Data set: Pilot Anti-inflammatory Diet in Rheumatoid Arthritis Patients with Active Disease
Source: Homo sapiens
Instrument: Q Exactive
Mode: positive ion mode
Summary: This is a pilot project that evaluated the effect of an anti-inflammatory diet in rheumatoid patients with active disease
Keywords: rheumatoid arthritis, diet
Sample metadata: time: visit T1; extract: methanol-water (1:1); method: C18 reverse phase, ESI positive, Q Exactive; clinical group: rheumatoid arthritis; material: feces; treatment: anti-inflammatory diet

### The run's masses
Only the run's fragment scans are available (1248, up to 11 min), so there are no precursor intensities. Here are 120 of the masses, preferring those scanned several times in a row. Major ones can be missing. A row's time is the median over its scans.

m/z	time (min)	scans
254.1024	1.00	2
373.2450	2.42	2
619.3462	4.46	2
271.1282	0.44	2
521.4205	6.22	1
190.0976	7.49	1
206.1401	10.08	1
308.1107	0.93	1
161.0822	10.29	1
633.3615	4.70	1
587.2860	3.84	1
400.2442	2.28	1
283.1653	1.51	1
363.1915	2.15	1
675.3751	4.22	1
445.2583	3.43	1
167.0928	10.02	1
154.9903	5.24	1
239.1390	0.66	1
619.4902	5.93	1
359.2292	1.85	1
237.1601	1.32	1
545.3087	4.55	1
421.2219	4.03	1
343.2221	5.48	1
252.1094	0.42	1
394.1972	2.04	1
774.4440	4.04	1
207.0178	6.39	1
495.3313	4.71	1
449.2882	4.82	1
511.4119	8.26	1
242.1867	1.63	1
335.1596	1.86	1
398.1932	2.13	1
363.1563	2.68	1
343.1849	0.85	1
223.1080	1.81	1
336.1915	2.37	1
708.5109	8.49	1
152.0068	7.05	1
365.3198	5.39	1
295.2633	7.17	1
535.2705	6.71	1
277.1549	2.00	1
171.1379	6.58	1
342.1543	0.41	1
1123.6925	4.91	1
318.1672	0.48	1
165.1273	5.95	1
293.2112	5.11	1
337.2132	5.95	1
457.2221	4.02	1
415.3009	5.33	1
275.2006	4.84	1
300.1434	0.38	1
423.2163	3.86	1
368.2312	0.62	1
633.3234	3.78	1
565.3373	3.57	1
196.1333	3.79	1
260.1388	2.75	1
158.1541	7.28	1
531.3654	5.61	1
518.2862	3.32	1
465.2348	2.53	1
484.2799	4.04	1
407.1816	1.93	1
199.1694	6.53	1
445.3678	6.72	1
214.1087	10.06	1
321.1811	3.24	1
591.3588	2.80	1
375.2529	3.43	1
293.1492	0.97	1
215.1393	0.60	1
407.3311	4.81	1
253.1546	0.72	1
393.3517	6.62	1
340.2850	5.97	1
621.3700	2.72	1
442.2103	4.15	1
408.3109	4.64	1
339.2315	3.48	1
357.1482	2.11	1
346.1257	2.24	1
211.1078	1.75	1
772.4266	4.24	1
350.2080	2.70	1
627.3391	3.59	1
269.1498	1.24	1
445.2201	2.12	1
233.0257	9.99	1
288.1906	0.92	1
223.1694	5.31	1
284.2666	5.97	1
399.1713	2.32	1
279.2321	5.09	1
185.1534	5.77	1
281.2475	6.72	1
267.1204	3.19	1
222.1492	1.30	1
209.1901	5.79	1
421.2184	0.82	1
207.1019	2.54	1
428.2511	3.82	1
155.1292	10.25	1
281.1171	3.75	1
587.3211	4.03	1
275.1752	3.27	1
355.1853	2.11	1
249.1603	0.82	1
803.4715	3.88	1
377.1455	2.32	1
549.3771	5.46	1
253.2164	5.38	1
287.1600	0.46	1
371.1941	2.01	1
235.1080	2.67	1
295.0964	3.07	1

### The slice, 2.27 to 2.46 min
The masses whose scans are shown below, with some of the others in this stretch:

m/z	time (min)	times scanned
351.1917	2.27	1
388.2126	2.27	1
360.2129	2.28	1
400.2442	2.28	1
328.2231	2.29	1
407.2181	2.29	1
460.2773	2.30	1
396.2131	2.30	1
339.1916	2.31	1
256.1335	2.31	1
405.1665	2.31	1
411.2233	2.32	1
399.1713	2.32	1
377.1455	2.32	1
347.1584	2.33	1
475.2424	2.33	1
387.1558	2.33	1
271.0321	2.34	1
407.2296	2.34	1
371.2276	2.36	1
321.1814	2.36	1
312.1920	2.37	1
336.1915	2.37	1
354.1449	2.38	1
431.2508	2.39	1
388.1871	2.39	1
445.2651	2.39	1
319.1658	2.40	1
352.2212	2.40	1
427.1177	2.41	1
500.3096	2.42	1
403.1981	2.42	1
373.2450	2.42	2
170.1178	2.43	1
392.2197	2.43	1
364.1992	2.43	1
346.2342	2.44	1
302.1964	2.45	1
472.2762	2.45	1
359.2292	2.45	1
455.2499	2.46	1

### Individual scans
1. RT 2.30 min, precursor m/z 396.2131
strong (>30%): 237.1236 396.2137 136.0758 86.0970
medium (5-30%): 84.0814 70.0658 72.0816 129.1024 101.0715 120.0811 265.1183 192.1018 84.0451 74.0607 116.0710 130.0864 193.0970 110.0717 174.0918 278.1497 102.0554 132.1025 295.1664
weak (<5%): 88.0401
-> [M+H]+ of C19H29N3O6; a weak lead is Thr-Tyr-Ile, CCC(C)C(NC(=O)C(Cc1ccc(O)cc1)NC(=O)C(N)C(C)O)C(=O)O or something close to it.
Peak assignments:
m/z 396.2137 C19H30N3O6+ precursor
m/z 295.1664 C15H23N2O4+
m/z 265.1183 C13H17N2O4+
m/z 237.1236 C12H17N2O3+
m/z 193.0970 C10H13N2O2+
m/z 192.1018 C11H14NO2+
m/z 174.0918 C11H12NO+
m/z 136.0758 C8H10NO+
m/z 132.1025 C6H14NO2+
m/z 130.0864 C6H12NO2+
m/z 129.1024 C6H13N2O+
m/z 120.0811 C8H10N+
m/z 116.0710 C5H10NO2+
m/z 110.0717 C5H8N3+
m/z 102.0554 C4H8NO2+
m/z 101.0715 C4H9N2O+
m/z 88.0401 C3H6NO2+
m/z 86.0970 C5H12N+
m/z 84.0814 C5H10N+
m/z 84.0451 C4H6NO+
m/z 74.0607 C3H8NO+
m/z 72.0816 C4H10N+
m/z 70.0658 C4H8N+

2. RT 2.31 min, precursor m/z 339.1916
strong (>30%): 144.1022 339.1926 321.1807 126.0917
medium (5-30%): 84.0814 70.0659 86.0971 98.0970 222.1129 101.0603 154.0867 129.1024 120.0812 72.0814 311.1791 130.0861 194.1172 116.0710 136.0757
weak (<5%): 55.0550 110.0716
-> Ion C17H27N2O5+, likely [M+H]+ of C17H26N2O5; structure open.
Peak assignments:
m/z 339.1926 C17H27N2O5+ precursor
m/z 222.1129 C12H16NO3+
m/z 154.0867 C8H12NO2+
m/z 144.1022 C7H14NO2+
m/z 136.0757 C8H10NO+
m/z 130.0861 C6H12NO2+
m/z 129.1024 C6H13N2O+
m/z 126.0917 C7H12NO+
m/z 120.0812 C8H10N+
m/z 116.0710 C5H10NO2+
m/z 101.0603 C5H9O2+
m/z 98.0970 C6H12N+
m/z 86.0971 C5H12N+
m/z 84.0814 C5H10N+
m/z 72.0814 C4H10N+
m/z 70.0659 C4H8N+
m/z 55.0550 C4H7+

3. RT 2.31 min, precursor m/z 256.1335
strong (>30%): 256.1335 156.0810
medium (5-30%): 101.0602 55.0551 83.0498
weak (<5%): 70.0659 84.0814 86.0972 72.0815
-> Ion C16H18NO2+, likely [M]+ of C16H18NO2; structure open. Class: Pyridines and derivatives.
Peak assignments:
m/z 256.1335 C16H18NO2+ precursor
m/z 156.0810 C11H10N+
m/z 101.0602 C5H9O2+
m/z 86.0972 C5H12N+
m/z 84.0814 C5H10N+
m/z 83.0498 C5H7O+
m/z 72.0815 C4H10N+
m/z 70.0659 C4H8N+
m/z 55.0551 C4H7+
Ranked candidates for C16H18NO2 [M]+:
O=C(O)CCCC[n+]1ccc(-c2ccccc2)cc1 (in silico) 18%
something else 82%

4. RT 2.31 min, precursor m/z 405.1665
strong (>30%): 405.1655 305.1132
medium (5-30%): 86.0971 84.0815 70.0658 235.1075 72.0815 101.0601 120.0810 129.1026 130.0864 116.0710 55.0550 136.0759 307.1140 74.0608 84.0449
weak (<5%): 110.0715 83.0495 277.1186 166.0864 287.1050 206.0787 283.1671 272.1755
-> Low-mass fragments fit 136.0759 C8H10NO+, 130.0864 C6H12NO2+, 129.1026 C6H13N2O+, 120.0810 C8H10N+, 116.0710 C5H10NO2+, 110.0715 C5H8N3+, 101.0601 C5H9O2+, 86.0971 C5H12N+, 84.0815 C5H10N+, 84.0449 C4H6NO+, 83.0495 C5H7O+, 74.0608 C3H8NO+, 72.0815 C4H10N+, 70.0658 C4H8N+, 55.0550 C4H7+. Formula candidates: C20H25N2O7+ 0.14. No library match.

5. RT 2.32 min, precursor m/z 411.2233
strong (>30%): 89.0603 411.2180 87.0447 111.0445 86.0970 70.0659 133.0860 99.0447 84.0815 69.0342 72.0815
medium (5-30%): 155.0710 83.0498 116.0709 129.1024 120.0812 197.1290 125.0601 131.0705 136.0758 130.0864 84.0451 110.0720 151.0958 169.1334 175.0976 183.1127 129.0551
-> Low-mass fragments fit 155.0710 C8H11O3+, 136.0758 C8H10NO+, 133.0860 C6H13O3+, 131.0705 C6H11O3+, 130.0864 C6H12NO2+, 129.1024 C6H13N2O+, 129.0551 C6H9O3+, 125.0601 C7H9O2+, 120.0812 C8H10N+, 116.0709 C5H10NO2+, 111.0445 C6H7O2+, 110.0720 C5H8N3+, 99.0447 C5H7O2+, 89.0603 C4H9O2+, 87.0447 C4H7O2+, 86.0970 C5H12N+, 84.0815 C5H10N+, 84.0451 C4H6NO+, 83.0498 C5H7O+, 72.0815 C4H10N+, 70.0659 C4H8N+, 69.0342 C4H5O+. Formula: undetermined. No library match.

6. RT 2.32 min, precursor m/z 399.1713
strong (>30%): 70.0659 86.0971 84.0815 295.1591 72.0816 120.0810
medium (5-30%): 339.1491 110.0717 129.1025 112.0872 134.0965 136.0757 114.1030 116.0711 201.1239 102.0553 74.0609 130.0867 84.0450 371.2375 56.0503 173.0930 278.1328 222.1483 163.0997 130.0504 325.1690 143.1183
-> Low-mass fragments fit 173.0930 C7H13N2O3+, 143.1183 C7H15N2O+, 134.0965 C9H12N+, 130.0867 C6H12NO2+, 130.0504 C5H8NO3+, 129.1025 C6H13N2O+, 120.0810 C8H10N+, 116.0711 C5H10NO2+, 114.1030 C5H12N3+, 112.0872 C5H10N3+, 110.0717 C5H8N3+, 102.0553 C4H8NO2+, 86.0971 C5H12N+, 84.0815 C5H10N+, 84.0450 C4H6NO+, 72.0816 C4H10N+, 70.0659 C4H8N+. Formula: undetermined. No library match.

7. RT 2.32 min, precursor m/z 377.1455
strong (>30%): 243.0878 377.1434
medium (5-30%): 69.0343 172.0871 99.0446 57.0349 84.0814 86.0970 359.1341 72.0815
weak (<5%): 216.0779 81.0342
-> Putatively Riboflavin (C17H20N4O6, [M+H]+): Cc1cc2nc3c(=O)[nH]c(=O)nc-3n(CC(O)C(O)C(O)CO)c2cc1C. Belongs to Organoheterocyclic compounds / Pteridines and derivatives.
Peak assignments:
m/z 377.1434 C17H21N4O6+ precursor
m/z 216.0779 C11H10N3O2+
m/z 172.0871 C10H10N3+
m/z 99.0446 C5H7O2+
m/z 81.0342 C5H5O+
m/z 69.0343 C4H5O+

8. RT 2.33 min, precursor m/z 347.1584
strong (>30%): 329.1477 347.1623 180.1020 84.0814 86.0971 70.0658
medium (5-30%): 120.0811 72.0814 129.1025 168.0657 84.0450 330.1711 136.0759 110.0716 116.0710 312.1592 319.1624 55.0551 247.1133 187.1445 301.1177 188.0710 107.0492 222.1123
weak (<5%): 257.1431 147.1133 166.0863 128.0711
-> Mass differences fit H2O to 329.1477. Low-mass fragments fit 136.0759 C8H10NO+, 129.1025 C6H13N2O+, 120.0811 C8H10N+, 116.0710 C5H10NO2+, 110.0716 C5H8N3+, 107.0492 C7H7O+, 86.0971 C5H12N+, 84.0814 C5H10N+, 84.0450 C4H6NO+, 72.0814 C4H10N+, 70.0658 C4H8N+. Formula: undetermined. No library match.

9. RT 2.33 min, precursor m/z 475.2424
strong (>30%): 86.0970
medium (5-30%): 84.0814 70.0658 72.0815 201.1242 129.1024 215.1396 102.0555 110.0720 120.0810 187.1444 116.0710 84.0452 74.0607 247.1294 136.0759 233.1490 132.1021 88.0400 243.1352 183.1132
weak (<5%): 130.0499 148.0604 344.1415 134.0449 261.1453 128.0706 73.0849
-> Ion C20H35N4O9+, likely [M+H]+ of C20H34N4O9; structure open. Class: Polypeptides.
Peak assignments:
m/z 261.1453 C11H21N2O5+
m/z 247.1294 C10H19N2O5+
m/z 243.1352 C11H19N2O4+
m/z 215.1396 C10H19N2O3+
m/z 201.1242 C9H17N2O3+
m/z 187.1444 C9H19N2O2+
m/z 183.1132 C9H15N2O2+
m/z 148.0604 C5H10NO4+
m/z 136.0759 C8H10NO+
m/z 134.0449 C4H8NO4+
m/z 132.1021 C6H14NO2+
m/z 130.0499 C5H8NO3+
m/z 129.1024 C6H13N2O+
m/z 128.0706 C6H10NO2+
m/z 120.0810 C8H10N+
m/z 116.0710 C5H10NO2+
m/z 110.0720 C5H8N3+
m/z 102.0555 C4H8NO2+
m/z 88.0400 C3H6NO2+
m/z 86.0970 C5H12N+
m/z 84.0814 C5H10N+
m/z 84.0452 C4H6NO+
m/z 74.0607 C3H8NO+
m/z 72.0815 C4H10N+
m/z 70.0658 C4H8N+

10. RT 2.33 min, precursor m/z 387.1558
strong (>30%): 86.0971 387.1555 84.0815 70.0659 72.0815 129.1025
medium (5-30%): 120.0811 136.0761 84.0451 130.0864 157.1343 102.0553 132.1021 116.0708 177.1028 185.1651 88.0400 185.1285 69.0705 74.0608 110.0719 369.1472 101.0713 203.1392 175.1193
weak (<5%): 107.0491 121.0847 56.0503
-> Formula candidates: C20H23N2O6+ 0.66. Top candidate: [M+H]+ of C20H22N2O6. Assuming C20H23N2O6+: assigned ions: 185.1285 C9H17N2O2+, 177.1028 C10H13N2O+, 157.1343 C8H17N2O+, 136.0761 C8H10NO+, 132.1021 C6H14NO2+, 130.0864 C6H12NO2+, 129.1025 C6H13N2O+, 120.0811 C8H10N+, 116.0708 C5H10NO2+, 107.0491 C7H7O+, 102.0553 C4H8NO2+, 101.0713 C4H9N2O+, 88.0400 C3H6NO2+, 86.0971 C5H12N+, 84.0815 C5H10N+, 84.0451 C4H6NO+, 74.0608 C3H8NO+, 72.0815 C4H10N+, 70.0659 C4H8N+, 69.0705 C5H9+, 56.0503 C3H6N+. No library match.

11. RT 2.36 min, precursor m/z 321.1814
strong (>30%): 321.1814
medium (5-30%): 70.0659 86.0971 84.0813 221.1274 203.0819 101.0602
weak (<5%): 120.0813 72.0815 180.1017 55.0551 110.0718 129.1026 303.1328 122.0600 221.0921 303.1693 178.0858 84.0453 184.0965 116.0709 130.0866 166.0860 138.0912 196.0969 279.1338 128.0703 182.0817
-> Elutes with scan 2, and the two masses fit one molecule, C17H26N2O5, as [M+H]+ there and [M+H-H2O]+ here. So this ion is probably C17H25N2O4+.
Peak assignments:
m/z 321.1814 C17H25N2O4+ precursor
m/z 221.0921 C11H13N2O3+
m/z 203.0819 C11H11N2O2+
m/z 196.0969 C10H14NO3+
m/z 184.0965 C9H14NO3+
m/z 182.0817 C9H12NO3+
m/z 180.1017 C10H14NO2+
m/z 166.0860 C9H12NO2+
m/z 138.0912 C8H12NO+
m/z 130.0866 C6H12NO2+
m/z 129.1026 C6H13N2O+
m/z 128.0703 C6H10NO2+
m/z 122.0600 C7H8NO+
m/z 120.0813 C8H10N+
m/z 116.0709 C5H10NO2+
m/z 101.0602 C5H9O2+
m/z 86.0971 C5H12N+
m/z 84.0813 C5H10N+
m/z 84.0453 C4H6NO+
m/z 72.0815 C4H10N+
m/z 70.0659 C4H8N+
m/z 55.0551 C4H7+

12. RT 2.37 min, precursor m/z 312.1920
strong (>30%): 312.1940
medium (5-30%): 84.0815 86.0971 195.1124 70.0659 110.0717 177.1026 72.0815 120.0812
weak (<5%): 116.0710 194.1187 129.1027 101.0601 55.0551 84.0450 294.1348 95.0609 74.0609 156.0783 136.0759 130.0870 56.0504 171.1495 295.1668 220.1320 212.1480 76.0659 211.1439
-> Tentative composition C15H26N3O4+. Another ion of the same compound would help confirm this.
Peak assignments:
m/z 312.1940 C15H26N3O4+ precursor
m/z 295.1668 C15H23N2O4+ (NH3 lost)
m/z 211.1439 C11H19N2O2+
m/z 194.1187 C11H16NO2+
m/z 177.1026 C10H13N2O+
m/z 171.1495 C9H19N2O+
m/z 136.0759 C8H10NO+
m/z 130.0870 C6H12NO2+
m/z 129.1027 C6H13N2O+
m/z 120.0812 C8H10N+
m/z 116.0710 C5H10NO2+
m/z 110.0717 C5H8N3+
m/z 101.0601 C5H9O2+
m/z 95.0609 C5H7N2+
m/z 86.0971 C5H12N+
m/z 84.0815 C5H10N+
m/z 84.0450 C4H6NO+
m/z 74.0609 C3H8NO+
m/z 72.0815 C4H10N+
m/z 70.0659 C4H8N+
m/z 56.0504 C3H6N+
m/z 55.0551 C4H7+

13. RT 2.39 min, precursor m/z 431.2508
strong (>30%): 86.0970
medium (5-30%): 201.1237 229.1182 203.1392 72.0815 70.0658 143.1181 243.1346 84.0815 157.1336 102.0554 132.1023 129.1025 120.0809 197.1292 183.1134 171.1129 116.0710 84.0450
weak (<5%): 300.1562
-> Ion C19H35N4O7+, likely [M+H]+ of C19H34N4O7; structure open.
Peak assignments:
m/z 300.1562 C13H22N3O5+
m/z 243.1346 C11H19N2O4+
m/z 229.1182 C10H17N2O4+
m/z 203.1392 C9H19N2O3+
m/z 201.1237 C9H17N2O3+
m/z 197.1292 C10H17N2O2+
m/z 183.1134 C9H15N2O2+
m/z 171.1129 C8H15N2O2+
m/z 157.1336 C8H17N2O+
m/z 143.1181 C7H15N2O+
m/z 132.1023 C6H14NO2+
m/z 129.1025 C6H13N2O+
m/z 120.0809 C8H10N+
m/z 116.0710 C5H10NO2+
m/z 102.0554 C4H8NO2+
m/z 86.0970 C5H12N+
m/z 84.0815 C5H10N+
m/z 84.0450 C4H6NO+
m/z 72.0815 C4H10N+
m/z 70.0658 C4H8N+

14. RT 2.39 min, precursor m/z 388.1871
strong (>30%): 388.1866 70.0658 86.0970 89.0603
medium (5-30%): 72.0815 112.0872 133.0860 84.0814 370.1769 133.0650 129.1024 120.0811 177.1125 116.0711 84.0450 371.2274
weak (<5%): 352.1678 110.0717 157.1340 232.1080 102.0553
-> Level 4: C20H25N3O5 | [M+H]+.
Peak assignments:
m/z 388.1866 C20H26N3O5+ precursor
m/z 370.1769 C20H24N3O4+ (H2O lost)
m/z 352.1678 C20H22N3O3+ (2 H2O lost)
m/z 232.1080 C12H14N3O2+
m/z 157.1340 C8H17N2O+
m/z 133.0650 C9H9O+
m/z 129.1024 C6H13N2O+
m/z 120.0811 C8H10N+
m/z 116.0711 C5H10NO2+
m/z 112.0872 C5H10N3+
m/z 110.0717 C5H8N3+
m/z 102.0553 C4H8NO2+
m/z 86.0970 C5H12N+
m/z 84.0814 C5H10N+
m/z 84.0450 C4H6NO+
m/z 72.0815 C4H10N+
m/z 70.0658 C4H8N+

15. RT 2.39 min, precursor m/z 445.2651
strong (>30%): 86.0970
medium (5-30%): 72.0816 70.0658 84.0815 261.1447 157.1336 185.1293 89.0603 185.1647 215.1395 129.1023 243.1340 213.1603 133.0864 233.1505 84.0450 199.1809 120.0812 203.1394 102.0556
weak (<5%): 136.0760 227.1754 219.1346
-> Ion C20H37N4O7+, likely [M+H]+ of C20H36N4O7; structure open.
Peak assignments:
m/z 261.1447 C11H21N2O5+
m/z 243.1340 C11H19N2O4+
m/z 233.1505 C10H21N2O4+
m/z 227.1754 C12H23N2O2+
m/z 219.1346 C9H19N2O4+
m/z 215.1395 C10H19N2O3+
m/z 213.1603 C11H21N2O2+
m/z 203.1394 C9H19N2O3+
m/z 199.1809 C11H23N2O+
m/z 185.1647 C10H21N2O+
m/z 185.1293 C9H17N2O2+
m/z 157.1336 C8H17N2O+
m/z 136.0760 C8H10NO+
m/z 133.0864 C6H13O3+
m/z 129.1023 C6H13N2O+
m/z 120.0812 C8H10N+
m/z 102.0556 C4H8NO2+
m/z 89.0603 C4H9O2+
m/z 86.0970 C5H12N+
m/z 84.0815 C5H10N+
m/z 84.0450 C4H6NO+
m/z 72.0816 C4H10N+
m/z 70.0658 C4H8N+

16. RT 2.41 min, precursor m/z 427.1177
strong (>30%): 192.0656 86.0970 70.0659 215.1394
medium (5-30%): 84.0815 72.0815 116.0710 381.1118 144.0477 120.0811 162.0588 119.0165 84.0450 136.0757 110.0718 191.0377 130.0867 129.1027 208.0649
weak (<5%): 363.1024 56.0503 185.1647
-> Formula candidates: C18H23N2O8S+ 0.53. Top candidate: [M+H]+ of C18H22N2O8S. Assuming C18H23N2O8S+: fragment formulas: 381.1118 C17H21N2O6S+, 363.1024 C17H19N2O5S+, 215.1394 C10H19N2O3+, 208.0649 C7H14NO4S+, 192.0656 C10H10NO3+, 191.0377 C7H11O4S+, 162.0588 C6H12NO2S+, 144.0477 C6H10NOS+, 136.0757 C8H10NO+, 130.0867 C6H12NO2+, 129.1027 C6H13N2O+, 120.0811 C8H10N+, 119.0165 C4H7O2S+, 116.0710 C5H10NO2+, 86.0970 C5H12N+, 84.0815 C5H10N+, 84.0450 C4H6NO+, 72.0815 C4H10N+, 70.0659 C4H8N+, 56.0503 C3H6N+. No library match.

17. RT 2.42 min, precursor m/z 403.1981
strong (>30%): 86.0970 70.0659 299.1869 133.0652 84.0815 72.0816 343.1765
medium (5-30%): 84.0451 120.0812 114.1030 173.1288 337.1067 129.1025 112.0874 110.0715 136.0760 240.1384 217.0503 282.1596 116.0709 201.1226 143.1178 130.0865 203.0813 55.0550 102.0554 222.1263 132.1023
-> Low-mass fragments fit 173.1288 C8H17N2O2+, 136.0760 C8H10NO+, 132.1023 C6H14NO2+, 130.0865 C6H12NO2+, 129.1025 C6H13N2O+, 120.0812 C8H10N+, 116.0709 C5H10NO2+, 114.1030 C5H12N3+, 112.0874 C5H10N3+, 110.0715 C5H8N3+, 102.0554 C4H8NO2+, 86.0970 C5H12N+, 84.0815 C5H10N+, 84.0451 C4H6NO+, 72.0816 C4H10N+, 70.0659 C4H8N+. Formula candidates: C20H27N4O5+ 0.46. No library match.

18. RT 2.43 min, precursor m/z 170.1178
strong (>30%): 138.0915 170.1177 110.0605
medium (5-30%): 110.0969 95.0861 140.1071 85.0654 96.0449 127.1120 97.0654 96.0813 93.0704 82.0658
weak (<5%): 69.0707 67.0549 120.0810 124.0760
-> Composition C9H16NO2+; not identified further.
Peak assignments:
m/z 170.1177 C9H16NO2+ precursor
m/z 140.1071 C8H14NO+ (CH2O lost)
m/z 138.0915 C8H12NO+ (CH4O lost)
m/z 127.1120 C8H15O+ (HNCO lost)
m/z 124.0760 C7H10NO+ (C2H6O lost)
m/z 120.0810 C8H10N+
m/z 110.0969 C7H12N+ (C2H4O2 lost)
m/z 110.0605 C6H8NO+ (C3H8O lost)
m/z 97.0654 C6H9O+ (C3H7NO lost)
m/z 96.0813 C6H10N+ (C3H6O2 lost)
m/z 96.0449 C5H6NO+ (C4H10O lost)
m/z 95.0861 C7H11+ (C2H5NO2 lost)
m/z 93.0704 C7H9+ (C2H7NO2 lost)
m/z 85.0654 C5H9O+ (C4H7NO lost)
m/z 82.0658 C5H8N+ (C4H8O2 lost)
m/z 69.0707 C5H9+
m/z 67.0549 C5H7+

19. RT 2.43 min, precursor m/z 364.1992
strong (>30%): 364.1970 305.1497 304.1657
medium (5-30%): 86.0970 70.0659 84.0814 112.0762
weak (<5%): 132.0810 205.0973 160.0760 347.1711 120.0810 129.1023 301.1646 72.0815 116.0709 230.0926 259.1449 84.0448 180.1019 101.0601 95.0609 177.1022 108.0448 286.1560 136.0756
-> Low-mass fragments fit 132.0810 C9H10N+, 129.1023 C6H13N2O+, 120.0810 C8H10N+, 116.0709 C5H10NO2+, 112.0762 C6H10NO+, 86.0970 C5H12N+, 84.0814 C5H10N+, 84.0448 C4H6NO+, 72.0815 C4H10N+, 70.0659 C4H8N+. Formula candidates: C17H26N5O4+ 0.40. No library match.

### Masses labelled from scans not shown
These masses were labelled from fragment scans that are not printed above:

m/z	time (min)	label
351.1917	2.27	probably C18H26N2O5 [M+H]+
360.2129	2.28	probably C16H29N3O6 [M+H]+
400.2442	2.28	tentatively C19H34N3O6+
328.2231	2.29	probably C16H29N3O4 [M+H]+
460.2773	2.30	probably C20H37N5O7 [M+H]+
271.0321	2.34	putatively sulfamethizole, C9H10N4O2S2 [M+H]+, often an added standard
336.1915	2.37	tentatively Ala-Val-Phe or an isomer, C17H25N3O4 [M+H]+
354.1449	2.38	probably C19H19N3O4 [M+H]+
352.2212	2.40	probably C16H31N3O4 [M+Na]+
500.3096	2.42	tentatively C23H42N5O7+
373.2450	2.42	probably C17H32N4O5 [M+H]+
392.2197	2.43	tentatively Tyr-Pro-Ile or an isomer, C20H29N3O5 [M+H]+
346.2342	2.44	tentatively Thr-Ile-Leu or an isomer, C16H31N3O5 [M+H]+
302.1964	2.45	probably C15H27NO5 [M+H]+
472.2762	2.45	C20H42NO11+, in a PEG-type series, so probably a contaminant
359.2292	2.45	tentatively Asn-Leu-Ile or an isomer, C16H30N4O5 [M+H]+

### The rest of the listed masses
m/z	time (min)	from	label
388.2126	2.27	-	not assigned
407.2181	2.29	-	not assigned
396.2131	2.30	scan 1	tentatively Thr-Tyr-Ile or an isomer, C19H29N3O6 [M+H]+
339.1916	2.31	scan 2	probably C17H26N2O5 [M+H]+
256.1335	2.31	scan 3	probably C16H18NO2 [M]+
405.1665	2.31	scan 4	not assigned
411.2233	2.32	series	likely an ethoxylated polymer, in a series with steps of C2H4O
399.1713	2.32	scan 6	not assigned
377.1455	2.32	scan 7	putatively Riboflavin, C17H20N4O6 [M+H]+
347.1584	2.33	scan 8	not assigned
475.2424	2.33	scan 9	probably C20H34N4O9 [M+H]+
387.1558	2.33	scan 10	not assigned
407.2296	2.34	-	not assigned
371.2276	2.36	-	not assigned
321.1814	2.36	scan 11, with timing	probably [M+H-H2O]+ of the molecule that gives 339.1916 (C17H26N2O5)
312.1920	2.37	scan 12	tentatively C15H26N3O4+
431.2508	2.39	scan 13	probably C19H34N4O7 [M+H]+
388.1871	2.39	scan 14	probably C20H25N3O5 [M+H]+
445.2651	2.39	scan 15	probably C20H36N4O7 [M+H]+
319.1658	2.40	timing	probably [M+H-NH3]+ of the molecule that gives 336.1915 (tentatively Ala-Val-Phe or an isomer)
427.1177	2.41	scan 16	not assigned
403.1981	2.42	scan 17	not assigned
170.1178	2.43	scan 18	C9H16NO2+
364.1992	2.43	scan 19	not assigned
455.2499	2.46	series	likely an ethoxylated polymer, in a series with steps of C2H4O

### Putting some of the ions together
- At 2.31 min, 2 masses probably come from one molecule, C17H26N2O5: 339.1916 [M+H]+ and 321.1814 [M+H-H2O]+.
- At 2.37 min, 2 masses probably come from one molecule, tentatively Ala-Val-Phe or an isomer (C17H25N3O4): 336.1915 [M+H]+ and 319.1658 [M+H-NH3]+.